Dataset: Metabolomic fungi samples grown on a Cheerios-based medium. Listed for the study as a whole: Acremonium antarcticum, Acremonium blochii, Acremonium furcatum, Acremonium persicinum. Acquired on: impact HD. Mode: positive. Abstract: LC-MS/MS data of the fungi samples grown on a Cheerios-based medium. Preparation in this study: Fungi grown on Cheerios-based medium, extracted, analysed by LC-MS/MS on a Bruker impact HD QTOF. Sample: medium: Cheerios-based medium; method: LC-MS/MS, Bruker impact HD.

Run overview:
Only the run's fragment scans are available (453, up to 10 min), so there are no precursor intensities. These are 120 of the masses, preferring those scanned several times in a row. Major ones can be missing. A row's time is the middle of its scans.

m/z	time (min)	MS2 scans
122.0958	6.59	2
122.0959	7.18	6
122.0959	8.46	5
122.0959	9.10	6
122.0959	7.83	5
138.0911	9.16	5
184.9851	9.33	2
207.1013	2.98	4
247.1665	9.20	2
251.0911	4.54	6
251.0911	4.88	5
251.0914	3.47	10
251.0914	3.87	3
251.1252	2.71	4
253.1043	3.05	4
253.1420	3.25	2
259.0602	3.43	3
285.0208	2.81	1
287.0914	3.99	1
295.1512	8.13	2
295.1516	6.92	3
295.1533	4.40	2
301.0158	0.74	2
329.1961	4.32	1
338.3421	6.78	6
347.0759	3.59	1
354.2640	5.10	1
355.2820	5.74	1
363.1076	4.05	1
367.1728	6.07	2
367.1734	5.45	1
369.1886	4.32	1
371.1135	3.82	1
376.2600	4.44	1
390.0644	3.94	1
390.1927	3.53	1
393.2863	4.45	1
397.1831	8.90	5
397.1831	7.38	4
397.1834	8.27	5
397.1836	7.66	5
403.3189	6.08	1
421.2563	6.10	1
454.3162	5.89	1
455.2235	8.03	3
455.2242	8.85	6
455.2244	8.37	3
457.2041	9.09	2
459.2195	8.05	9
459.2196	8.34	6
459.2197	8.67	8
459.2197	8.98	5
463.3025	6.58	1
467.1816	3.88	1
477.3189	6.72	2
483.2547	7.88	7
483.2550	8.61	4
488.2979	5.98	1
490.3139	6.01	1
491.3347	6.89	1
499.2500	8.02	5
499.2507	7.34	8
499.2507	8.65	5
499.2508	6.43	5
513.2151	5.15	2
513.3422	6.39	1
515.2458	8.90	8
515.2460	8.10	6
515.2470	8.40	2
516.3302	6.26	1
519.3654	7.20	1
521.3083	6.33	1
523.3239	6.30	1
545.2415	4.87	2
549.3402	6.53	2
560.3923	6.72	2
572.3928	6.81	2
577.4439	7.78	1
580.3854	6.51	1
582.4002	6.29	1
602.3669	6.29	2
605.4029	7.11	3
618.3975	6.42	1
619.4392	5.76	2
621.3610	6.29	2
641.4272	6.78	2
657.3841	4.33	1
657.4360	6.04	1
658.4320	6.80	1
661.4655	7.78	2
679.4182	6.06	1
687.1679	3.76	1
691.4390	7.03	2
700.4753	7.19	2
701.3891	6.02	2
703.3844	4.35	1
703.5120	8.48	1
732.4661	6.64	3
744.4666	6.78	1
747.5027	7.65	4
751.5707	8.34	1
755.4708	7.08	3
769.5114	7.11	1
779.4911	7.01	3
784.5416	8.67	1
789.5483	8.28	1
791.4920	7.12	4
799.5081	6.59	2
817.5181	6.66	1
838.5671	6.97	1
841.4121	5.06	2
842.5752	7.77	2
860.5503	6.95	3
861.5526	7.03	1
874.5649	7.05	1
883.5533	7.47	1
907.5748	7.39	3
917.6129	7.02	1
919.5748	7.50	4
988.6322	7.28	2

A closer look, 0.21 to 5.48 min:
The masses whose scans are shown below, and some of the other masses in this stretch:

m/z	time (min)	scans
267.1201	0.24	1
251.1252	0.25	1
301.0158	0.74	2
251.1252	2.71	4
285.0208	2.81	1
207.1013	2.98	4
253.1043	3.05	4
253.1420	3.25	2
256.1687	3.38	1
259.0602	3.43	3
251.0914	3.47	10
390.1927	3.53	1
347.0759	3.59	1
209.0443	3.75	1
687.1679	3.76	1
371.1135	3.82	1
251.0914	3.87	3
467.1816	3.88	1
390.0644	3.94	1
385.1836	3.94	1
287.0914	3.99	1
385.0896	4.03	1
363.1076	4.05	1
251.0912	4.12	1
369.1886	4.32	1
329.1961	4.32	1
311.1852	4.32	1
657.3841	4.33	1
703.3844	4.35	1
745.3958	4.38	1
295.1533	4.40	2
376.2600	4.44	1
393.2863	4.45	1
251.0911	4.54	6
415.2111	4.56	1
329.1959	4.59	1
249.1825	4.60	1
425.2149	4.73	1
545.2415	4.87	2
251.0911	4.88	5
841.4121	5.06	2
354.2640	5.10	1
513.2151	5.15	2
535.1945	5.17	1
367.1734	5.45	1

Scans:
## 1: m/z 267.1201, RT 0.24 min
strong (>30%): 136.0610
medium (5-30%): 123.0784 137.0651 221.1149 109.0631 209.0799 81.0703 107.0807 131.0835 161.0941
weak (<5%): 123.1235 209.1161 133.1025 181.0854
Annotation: Tentative composition C10H15N6O3+. Confidence 0.72.
Possible structures for C10H14N6O3 [M+H]+ (probability): 9% 2-(aminomethyl)-5-(6-aminopurin-9-yl)oxolane-3,4-diol, NCC1OC(n2cnc3c(N)ncnc32)C(O)C1O; 6% 2'-Amino-2'-deoxyadenosine, Nc1ncnc2c1ncn2C1OC(CO)C(O)C1N; 85% not listed
Peak formulas, by exact mass: 81.0703 C6H9+; 107.0807 C3H11N2O2+; 136.0610 C5H6N5+; 221.1149 C9H13N6O+ loss of CH2O2

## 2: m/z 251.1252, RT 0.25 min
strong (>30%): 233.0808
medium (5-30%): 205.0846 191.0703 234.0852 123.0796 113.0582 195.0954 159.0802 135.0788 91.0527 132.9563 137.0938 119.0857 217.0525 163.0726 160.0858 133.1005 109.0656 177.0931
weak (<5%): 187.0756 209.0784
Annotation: Precursor loses C2H6O to 205.0846. Fragments with one fitting formula: 109.0656 C7H9O+.

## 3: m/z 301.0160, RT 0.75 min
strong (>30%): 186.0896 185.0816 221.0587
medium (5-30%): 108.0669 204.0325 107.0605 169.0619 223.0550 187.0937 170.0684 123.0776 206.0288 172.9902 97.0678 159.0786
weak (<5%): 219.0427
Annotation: Precursor loses SO3 to 221.0587. Formula candidates: C10H10ClN4O3S+, score 0.27.

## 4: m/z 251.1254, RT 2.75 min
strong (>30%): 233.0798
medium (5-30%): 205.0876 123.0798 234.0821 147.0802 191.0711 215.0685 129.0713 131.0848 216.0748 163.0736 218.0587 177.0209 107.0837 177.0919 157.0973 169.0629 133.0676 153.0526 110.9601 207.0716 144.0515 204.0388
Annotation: Tentative composition C14H19O4+. This scan alone may not settle the call. Some main peaks are unassigned, so the spectrum may be mixed.

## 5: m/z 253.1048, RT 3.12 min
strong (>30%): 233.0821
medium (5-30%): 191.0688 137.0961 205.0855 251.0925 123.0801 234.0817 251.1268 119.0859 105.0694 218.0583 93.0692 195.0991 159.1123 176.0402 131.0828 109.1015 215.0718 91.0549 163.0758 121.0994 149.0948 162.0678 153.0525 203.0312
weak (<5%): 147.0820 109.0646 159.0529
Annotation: Tentative composition C13H17O5+. This scan alone may not settle the call.

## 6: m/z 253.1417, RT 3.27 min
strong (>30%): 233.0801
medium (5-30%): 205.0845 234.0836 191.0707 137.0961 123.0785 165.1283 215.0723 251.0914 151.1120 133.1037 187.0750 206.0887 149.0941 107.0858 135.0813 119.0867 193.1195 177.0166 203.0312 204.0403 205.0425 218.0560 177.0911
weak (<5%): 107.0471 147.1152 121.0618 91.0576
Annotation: Tentative composition C14H21O4+. This scan alone may not settle the call. Some main peaks are unassigned, so the spectrum may be mixed.

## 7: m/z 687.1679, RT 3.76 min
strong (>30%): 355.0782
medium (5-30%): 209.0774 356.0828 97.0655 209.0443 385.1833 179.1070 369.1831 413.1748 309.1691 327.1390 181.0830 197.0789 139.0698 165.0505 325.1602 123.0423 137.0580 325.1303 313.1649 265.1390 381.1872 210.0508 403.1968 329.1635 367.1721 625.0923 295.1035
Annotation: Ion formula C34H32NaO14+; adduct and structure open. This scan alone may not settle the call. Confidence 0.95.
Peak formulas, by exact mass: 97.0655 C6H9O+; 179.1070 C11H15O2+; 209.0443 C10H9O5+; 295.1035 C11H19O9+; 325.1303 C16H21O7+

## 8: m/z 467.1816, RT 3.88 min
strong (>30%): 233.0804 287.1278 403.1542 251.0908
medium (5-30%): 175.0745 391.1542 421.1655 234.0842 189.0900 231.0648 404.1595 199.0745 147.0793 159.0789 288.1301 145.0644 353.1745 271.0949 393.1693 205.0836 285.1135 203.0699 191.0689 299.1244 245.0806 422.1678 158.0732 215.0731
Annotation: Formula candidates: C25H27N2O7+, score 0.15.

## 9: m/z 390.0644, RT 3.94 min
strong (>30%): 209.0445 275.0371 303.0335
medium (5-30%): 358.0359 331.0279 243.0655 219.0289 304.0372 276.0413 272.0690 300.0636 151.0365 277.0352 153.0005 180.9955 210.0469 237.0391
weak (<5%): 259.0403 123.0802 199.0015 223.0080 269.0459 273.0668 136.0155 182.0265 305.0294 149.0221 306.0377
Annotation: C18H16NO7S+; most likely C18H15NO7S as [M+H]+. No structure assigned. Confidence 0.77.
Peak formulas, by exact mass: 123.0802 C8H11O+; 153.0005 C7H5O2S+; 180.9955 C8H5O3S+; 209.0445 C10H9O5+; 219.0289 C11H7O5+; 237.0391 C11H9O6+; 243.0655 C14H11O4+; 275.0371 C14H11O4S+; 303.0335 C15H11O5S+ loss of C3H5NO2; 331.0279 C16H11O6S+ loss of C2H5NO; 358.0359 C17H12NO6S+ loss of CH4O

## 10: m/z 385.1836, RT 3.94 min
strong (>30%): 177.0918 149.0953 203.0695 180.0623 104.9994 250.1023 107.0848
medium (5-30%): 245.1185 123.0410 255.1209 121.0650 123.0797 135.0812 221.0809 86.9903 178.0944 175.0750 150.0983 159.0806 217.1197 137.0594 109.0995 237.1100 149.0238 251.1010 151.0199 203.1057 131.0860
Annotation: Fragments with one fitting formula: 135.0812 C9H11O+, 131.0860 C10H11+.

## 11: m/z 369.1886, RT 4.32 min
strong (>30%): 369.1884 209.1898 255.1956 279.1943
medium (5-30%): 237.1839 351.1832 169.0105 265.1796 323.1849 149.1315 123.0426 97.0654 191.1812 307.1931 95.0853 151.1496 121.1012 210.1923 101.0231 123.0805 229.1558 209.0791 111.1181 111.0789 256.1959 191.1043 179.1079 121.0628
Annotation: [M+Na]+ of C17H30O7; a weak lead is 3-Hydroxytetradecane-1,3,4-tricarboxylate, CCCCCCCCCCC(C(=O)O)C(O)(CCC(=O)O)C(=O)O or something close to it. Confidence 0.57.
Possible structures for C17H30O7 [M+Na]+ (probability): 36% 3-Hydroxytetradecane-1,3,4-tricarboxylate, CCCCCCCCCCC(C(=O)O)C(O)(CCC(=O)O)C(=O)O; 12% 2-hydroxytetradecane-1,2,3-tricarboxylic acid, CCCCCCCCCCCC(C(=O)O)C(O)(CC(=O)O)C(=O)O; 52% not listed
Peak formulas, by exact mass: 95.0853 C7H11+; 97.0654 C6H9O+; 101.0231 C4H5O3+; 111.0789 C5H12NaO+; 121.0628 C6H10NaO+; 121.1012 C9H13+; 123.0805 C8H11O+; 149.1315 C11H17+; 169.0105 C5H6NaO5+; 179.1079 C11H15O2+; 191.1043 C10H16NaO2+; 209.1898 C14H25O+; 229.1558 C14H22NaO+; 255.1956 C15H27O3+; 265.1796 C16H25O3+; 323.1849 C16H28NaO5+ loss of CH2O2; 369.1884 C17H30NaO7+ precursor

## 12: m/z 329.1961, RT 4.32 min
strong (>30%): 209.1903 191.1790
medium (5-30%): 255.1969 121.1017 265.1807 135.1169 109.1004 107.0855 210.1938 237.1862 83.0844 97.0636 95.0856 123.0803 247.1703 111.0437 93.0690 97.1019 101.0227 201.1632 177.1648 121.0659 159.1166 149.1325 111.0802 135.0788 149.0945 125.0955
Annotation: Appears at about the same time as scan 11, and the two masses fit one molecule, C17H30O7, as [M+Na]+ there and [M+H-H2O]+ here. Going by this scan only: Tentative: 2-[(1S)-1-carboxyundecyl]-5-oxotetrahydrofuran-2-carboxylic acid (C17H28O6, [M+H]+), CCCCCCCCCCC(C(=O)O)C1(C(=O)O)CCC(=O)O1, or a close isomer. Chain isomers are possible. Compound class: Carboxylic acids and derivatives.
Peak formulas, by exact mass: 83.0844 C6H11+; 93.0690 C7H9+; 95.0856 C7H11+; 97.0636 C6H9O+; 101.0227 C4H5O3+; 107.0855 C8H11+; 109.1004 C8H13+; 121.0659 C8H9O+; 121.1017 C9H13+; 135.1169 C10H15+; 191.1790 C14H23+; 201.1632 C15H21+; 209.1903 C14H25O+; 237.1862 C15H25O2+ loss of C2H4O4; 247.1703 C16H23O2+; 255.1969 C15H27O3+ loss of C2H2O3; 265.1807 C16H25O3+ loss of CH2O2 + H2O

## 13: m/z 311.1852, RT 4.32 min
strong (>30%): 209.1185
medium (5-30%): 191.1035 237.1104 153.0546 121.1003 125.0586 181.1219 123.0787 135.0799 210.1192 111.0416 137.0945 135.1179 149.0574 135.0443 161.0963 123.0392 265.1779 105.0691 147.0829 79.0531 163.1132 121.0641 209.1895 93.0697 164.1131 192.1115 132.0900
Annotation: Tentative composition C17H27O5+. Confidence 0.51.
Peak formulas, by exact mass: 79.0531 C6H7+; 93.0697 C7H9+; 105.0691 C8H9+; 121.0641 C8H9O+; 121.1003 C9H13+; 125.0586 C7H9O2+; 135.0443 C8H7O2+; 135.0799 C9H11O+; 135.1179 C10H15+; 153.0546 C8H9O3+; 161.0963 C11H13O+; 181.1219 C11H17O2+; 209.1185 C12H17O3+; 209.1895 C14H25O+; 265.1779 C16H25O3+ loss of CH2O2

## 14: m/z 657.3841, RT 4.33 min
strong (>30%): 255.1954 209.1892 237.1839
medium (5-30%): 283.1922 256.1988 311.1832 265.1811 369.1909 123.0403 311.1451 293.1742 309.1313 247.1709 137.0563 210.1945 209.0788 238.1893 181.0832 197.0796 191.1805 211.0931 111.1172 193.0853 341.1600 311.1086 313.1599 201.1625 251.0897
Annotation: Ion formula C34H57O12+; adduct and structure open. This scan alone may not settle the call. Confidence 0.92.
Peak formulas, by exact mass: 111.1172 C8H15+; 191.1805 C14H23+; 193.0853 C11H13O3+; 201.1625 C15H21+; 209.1892 C14H25O+; 237.1839 C15H25O2+; 247.1709 C16H23O2+; 251.0897 C13H15O5+; 255.1954 C15H27O3+; 265.1811 C16H25O3+; 283.1922 C16H27O4+; 293.1742 C17H25O4+; 309.1313 C16H21O6+; 311.1086 C22H15O2+; 311.1451 C23H19O+; 311.1832 C17H27O5+; 313.1599 C23H21O+; 341.1600 C17H25O7+; 369.1909 C19H29O7+

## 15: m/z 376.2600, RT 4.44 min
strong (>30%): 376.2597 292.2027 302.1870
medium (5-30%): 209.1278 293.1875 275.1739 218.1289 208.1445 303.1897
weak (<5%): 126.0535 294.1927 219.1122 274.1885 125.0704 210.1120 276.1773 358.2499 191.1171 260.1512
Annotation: [M+H]+ of C21H33N3O3, probably CC(C)(C)C(=O)Nc1cc(NC(=O)C(C)(C)C)cc(NC(=O)C(C)(C)C)c1. Confidence 0.71. Class: Benzene and substituted derivatives.
Possible structures for C21H33N3O3 [M+H]+ (probability): 71% CC(C)(C)C(=O)Nc1cc(NC(=O)C(C)(C)C)cc(NC(=O)C(C)(C)C)c1; 29% not listed
Peak formulas, by exact mass: 125.0704 C6H9N2O+; 126.0535 C6H8NO2+; 208.1445 C11H18N3O+; 209.1278 C11H17N2O2+; 210.1120 C11H16NO3+; 218.1289 C12H16N3O+; 219.1122 C12H15N2O2+; 275.1739 C16H23N2O2+ (*c1cc(NC(=O)C(C)(C)C)cc(NC(=O)C(C)(C)C)c1); 292.2027 C16H26N3O2+ (*Nc1cc(NC(=O)C(C)(C)C)cc(NC(=O)C(C)(C)C)c1); 302.1870 C17H24N3O2+ loss of C4H10O; 376.2597 C21H34N3O3+ precursor

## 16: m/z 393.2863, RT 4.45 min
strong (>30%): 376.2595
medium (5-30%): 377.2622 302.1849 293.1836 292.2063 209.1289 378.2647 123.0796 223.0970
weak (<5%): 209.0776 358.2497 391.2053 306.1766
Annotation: Comes out with scan 15, and together they fit one molecule, C21H33N3O3, as [M+H]+ there and [M+NH4]+ here. [M+NH4]+ of C21H33N3O3; best candidate, uncertain: CC(C)(C)C(=O)Nc1cc(NC(=O)C(C)(C)C)cc(NC(=O)C(C)(C)C)c1. Confidence 0.65. Class: Benzene and substituted derivatives.
Possible structures for C21H33N3O3 [M+NH4]+ (probability): 65% CC(C)(C)C(=O)Nc1cc(NC(=O)C(C)(C)C)cc(NC(=O)C(C)(C)C)c1; 5% N-[3,5-bis(2-methylbutanoylamino)phenyl]-2-methylbutanamide, CCC(C)C(=O)Nc1cc(NC(=O)C(C)CC)cc(NC(=O)C(C)CC)c1; 30% not listed
Peak formulas, by exact mass: 123.0796 C8H11O+; 209.1289 C11H17N2O2+; 293.1836 C16H25N2O3+; 358.2497 C21H32N3O2+ loss of H2O + NH3; 376.2595 C21H34N3O3+ loss of NH3

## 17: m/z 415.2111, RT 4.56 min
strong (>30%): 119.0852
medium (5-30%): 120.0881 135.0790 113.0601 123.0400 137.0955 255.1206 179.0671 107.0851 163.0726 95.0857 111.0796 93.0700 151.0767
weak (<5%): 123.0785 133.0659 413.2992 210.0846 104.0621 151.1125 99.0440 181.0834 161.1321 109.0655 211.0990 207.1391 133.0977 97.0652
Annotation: C24H31O6+; most likely C24H30O6 as [M+H]+. No structure assigned. This scan alone may not settle the call. Confidence 0.72.
Possible structures for C24H30O6 [M+H]+ (probability): 12% Austinoneol, C=C1C2(C)CC3=C(C)C4(C=CC(=O)OC4(C)C)CCC3(C)C1(C(=O)OC)C(=O)C2O; 6% CCc1ccc(C2OC3COC(c4ccc(CC)cc4)OC3C(C(O)CO)O2)cc1; 5% Dimethyldibenzylidene sorbitol, Cc1ccc(C2OC3COC(c4ccc(C)c(C)c4)OC3C(C(O)CO)O2)cc1C; 77% not listed
Peak formulas, by exact mass: 93.0700 C7H9+; 95.0857 C7H11+; 107.0851 C8H11+; 111.0796 C7H11O+; 113.0601 C6H9O2+; 119.0852 C9H11+; 133.0659 C9H9O+; 135.0790 C9H11O+; 137.0955 C9H13O+

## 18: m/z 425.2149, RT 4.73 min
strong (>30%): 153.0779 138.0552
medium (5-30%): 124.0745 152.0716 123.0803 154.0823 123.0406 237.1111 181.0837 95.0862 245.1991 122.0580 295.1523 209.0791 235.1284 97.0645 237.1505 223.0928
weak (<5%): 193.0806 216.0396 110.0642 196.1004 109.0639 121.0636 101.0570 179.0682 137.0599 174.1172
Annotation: Tentative composition C20H34NaO8+. The call may need more than this one scan. Some main peaks are unassigned, so the spectrum may be mixed.

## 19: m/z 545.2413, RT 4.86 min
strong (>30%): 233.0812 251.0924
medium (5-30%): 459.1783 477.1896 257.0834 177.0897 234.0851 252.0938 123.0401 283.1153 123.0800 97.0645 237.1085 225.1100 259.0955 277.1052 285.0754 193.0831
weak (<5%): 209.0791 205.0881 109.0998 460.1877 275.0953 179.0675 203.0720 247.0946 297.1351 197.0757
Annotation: C29H37O10+; most likely C29H36O10 as [M+H]+. No structure assigned. Confidence 0.80.
Peak formulas, by exact mass: 97.0645 C6H9O+; 109.0998 C8H13+; 123.0800 C8H11O+; 177.0897 C11H13O2+; 225.1100 C12H17O4+; 233.0812 C13H13O4+; 247.0946 C14H15O4+; 251.0924 C13H15O5+; 259.0955 C15H15O4+; 275.0953 C8H19O10+; 277.1052 C15H17O5+; 283.1153 C14H19O6+; 285.0754 C16H13O5+; 297.1351 C15H21O6+; 459.1783 C28H27O6+; 477.1896 C28H29O7+

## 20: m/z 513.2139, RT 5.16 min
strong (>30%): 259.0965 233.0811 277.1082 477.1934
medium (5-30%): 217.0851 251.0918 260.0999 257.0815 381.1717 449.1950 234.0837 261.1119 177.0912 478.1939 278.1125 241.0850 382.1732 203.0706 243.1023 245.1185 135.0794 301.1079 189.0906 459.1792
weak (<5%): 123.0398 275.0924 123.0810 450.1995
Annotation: [M+H]+ of C28H32O9; a weak lead is Citrifuran D, CCC=CC=CC1(C)OC(CC2CC3OC(C)C(C)c4c(C)c(O)c(C(=O)O)c(c43)O2)=C(C(=O)O)C1=O or something close to it. Confidence 0.50.
Possible structures for C28H32O9 [M+H]+ (probability): 38% Citrifuran D, CCC=CC=CC1(C)OC(CC2CC3OC(C)C(C)c4c(C)c(O)c(C(=O)O)c(c43)O2)=C(C(=O)O)C1=O; 62% not listed
Peak formulas, by exact mass: 123.0810 C8H11O+; 135.0794 C9H11O+; 177.0912 C11H13O2+; 189.0906 C12H13O2+; 203.0706 C12H11O3+; 217.0851 C13H13O3+; 233.0811 C13H13O4+; 241.0850 C15H13O3+; 243.1023 C15H15O3+; 245.1185 C15H17O3+; 251.0918 C13H15O5+; 257.0815 C15H13O4+; 259.0965 C15H15O4+; 261.1119 C15H17O4+; 275.0924 C15H15O5+; 277.1082 C15H17O5+; 301.1079 C17H17O5+; 381.1717 C23H25O5+; 449.1950 C27H29O6+ loss of CH2O2 + H2O; 459.1792 C28H27O6+ loss of 3 H2O; 477.1934 C28H29O7+ loss of 2 H2O

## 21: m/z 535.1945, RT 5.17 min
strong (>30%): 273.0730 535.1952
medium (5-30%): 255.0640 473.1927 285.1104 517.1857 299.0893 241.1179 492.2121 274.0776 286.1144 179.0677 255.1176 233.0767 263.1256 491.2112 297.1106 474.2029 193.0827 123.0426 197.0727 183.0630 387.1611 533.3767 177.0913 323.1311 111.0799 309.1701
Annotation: Appears at about the same time as scan 20, and the two masses fit one molecule, C28H32O9, as [M+H]+ there and [M+Na]+ here. That would make the ion C28H32NaO9+.
Peak formulas, by exact mass: 111.0799 C7H11O+; 177.0913 C11H13O2+; 179.0677 C8H12NaO3+; 183.0630 C7H12NaO4+; 193.0827 C9H14NaO3+; 233.0767 C11H14NaO4+; 241.1179 C14H18NaO2+; 273.0730 C13H14NaO5+; 309.1701 C17H25O5+; 473.1927 C27H30NaO6+ loss of CH2O3; 517.1857 C28H30NaO8+ loss of H2O; 535.1952 C28H32NaO9+ precursor

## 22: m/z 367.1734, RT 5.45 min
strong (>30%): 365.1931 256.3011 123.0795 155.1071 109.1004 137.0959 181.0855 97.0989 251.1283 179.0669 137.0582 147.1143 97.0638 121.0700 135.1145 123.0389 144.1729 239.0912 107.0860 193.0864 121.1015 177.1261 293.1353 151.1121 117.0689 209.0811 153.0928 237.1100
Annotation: Tentative composition C17H28NaO7+. The call may need more than this one scan. Confidence 0.69.
Peak formulas, by exact mass: 97.0638 C6H9O+; 107.0860 C8H11+; 109.1004 C8H13+; 117.0689 C9H9+; 121.1015 C9H13+; 123.0795 C8H11O+; 137.0959 C9H13O+; 151.1121 C10H15O+; 155.1071 C9H15O2+; 179.0669 C8H12NaO3+; 193.0864 C11H13O3+; 239.0912 C12H15O5+; 251.1283 C14H19O4+; 293.1353 C14H22NaO5+ loss of C3H6O2

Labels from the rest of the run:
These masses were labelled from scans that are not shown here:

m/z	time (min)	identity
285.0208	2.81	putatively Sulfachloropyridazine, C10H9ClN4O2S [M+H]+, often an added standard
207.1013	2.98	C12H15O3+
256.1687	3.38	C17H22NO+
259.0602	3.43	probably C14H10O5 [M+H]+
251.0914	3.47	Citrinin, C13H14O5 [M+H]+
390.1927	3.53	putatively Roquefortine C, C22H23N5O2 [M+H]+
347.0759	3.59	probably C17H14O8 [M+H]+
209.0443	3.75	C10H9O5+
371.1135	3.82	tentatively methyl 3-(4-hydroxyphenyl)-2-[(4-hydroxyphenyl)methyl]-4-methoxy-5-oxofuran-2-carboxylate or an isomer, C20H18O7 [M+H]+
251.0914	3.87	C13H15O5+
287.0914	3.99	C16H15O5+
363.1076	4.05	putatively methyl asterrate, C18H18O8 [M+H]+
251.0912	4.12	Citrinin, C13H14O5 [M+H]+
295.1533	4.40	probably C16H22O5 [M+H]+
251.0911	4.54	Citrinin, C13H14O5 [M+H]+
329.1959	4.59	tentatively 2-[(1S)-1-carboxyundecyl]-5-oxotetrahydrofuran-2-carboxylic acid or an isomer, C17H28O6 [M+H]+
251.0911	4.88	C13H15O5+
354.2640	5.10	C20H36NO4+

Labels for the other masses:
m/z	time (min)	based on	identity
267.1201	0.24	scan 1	tentatively C10H15N6O3+
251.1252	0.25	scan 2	no label
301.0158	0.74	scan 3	no label
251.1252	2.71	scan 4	tentatively C14H19O4+ (the spectrum may be mixed)
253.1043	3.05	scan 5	tentatively C13H17O5+
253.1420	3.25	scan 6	tentatively C14H21O4+ (the spectrum may be mixed)
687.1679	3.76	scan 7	probably C34H32NaO14+
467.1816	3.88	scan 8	no label
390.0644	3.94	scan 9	probably C18H15NO7S [M+H]+
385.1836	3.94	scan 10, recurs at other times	no label (perhaps background, or a peak's tail)
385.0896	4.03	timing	probably [M+Na]+ of the molecule that gives 363.1076 (putatively methyl asterrate)
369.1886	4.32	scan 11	tentatively 3-Hydroxytetradecane-1,3,4-tricarboxylate or an isomer, C17H30O7 [M+Na]+
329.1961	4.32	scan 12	tentatively 2-[(1S)-1-carboxyundecyl]-5-oxotetrahydrofuran-2-carboxylic acid or an isomer, C17H28O6 [M+H]+
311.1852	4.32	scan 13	tentatively C17H27O5+
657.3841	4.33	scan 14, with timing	probably [2M+H]+ of the molecule that gives 329.1961 (C17H28O6)
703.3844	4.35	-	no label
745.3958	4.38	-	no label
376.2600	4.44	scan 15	likely CC(C)(C)C(=O)Nc1cc(NC(=O)C(C)(C)C)cc(NC(=O)C(C)(C)C)c1, C21H33N3O3 [M+H]+, usually a lab contaminant
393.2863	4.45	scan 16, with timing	probably [M+NH4]+ of the molecule that gives 376.2600 (C21H33N3O3), usually a lab contaminant
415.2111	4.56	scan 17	probably C24H30O6 [M+H]+
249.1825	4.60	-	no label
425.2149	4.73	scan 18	tentatively C20H34NaO8+ (the spectrum may be mixed)
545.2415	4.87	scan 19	probably C29H36O10 [M+H]+
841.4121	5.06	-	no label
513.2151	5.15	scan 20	tentatively Citrifuran D or an isomer, C28H32O9 [M+H]+
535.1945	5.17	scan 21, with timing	probably [M+Na]+ of the molecule that gives 513.2151 (tentatively Citrifuran D or an isomer)
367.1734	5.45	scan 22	tentatively C17H28NaO7+

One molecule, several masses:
- At 4.05 min, 2 masses probably come from one molecule, putatively methyl asterrate (C18H18O8): 363.1076 [M+H]+ and 385.0896 [M+Na]+.
- At 4.32 min, 2 masses probably come from one molecule, tentatively 2-[(1S)-1-carboxyundecyl]-5-oxotetrahydrofuran-2-carboxylic acid or an isomer (C17H28O6): 329.1961 [M+H]+ and 657.3841 [2M+H]+.
- At 4.44 min, 2 masses probably come from one molecule, likely CC(C)(C)C(=O)Nc1cc(NC(=O)C(C)(C)C)cc(NC(=O)C(C)(C)C)c1 (C21H33N3O3), usually a lab contaminant: 376.2600 [M+H]+ and 393.2863 [M+NH4]+.
- At 5.15 min, 2 masses probably come from one molecule, tentatively Citrifuran D or an isomer (C28H32O9): 513.2151 [M+H]+ and 535.1945 [M+Na]+.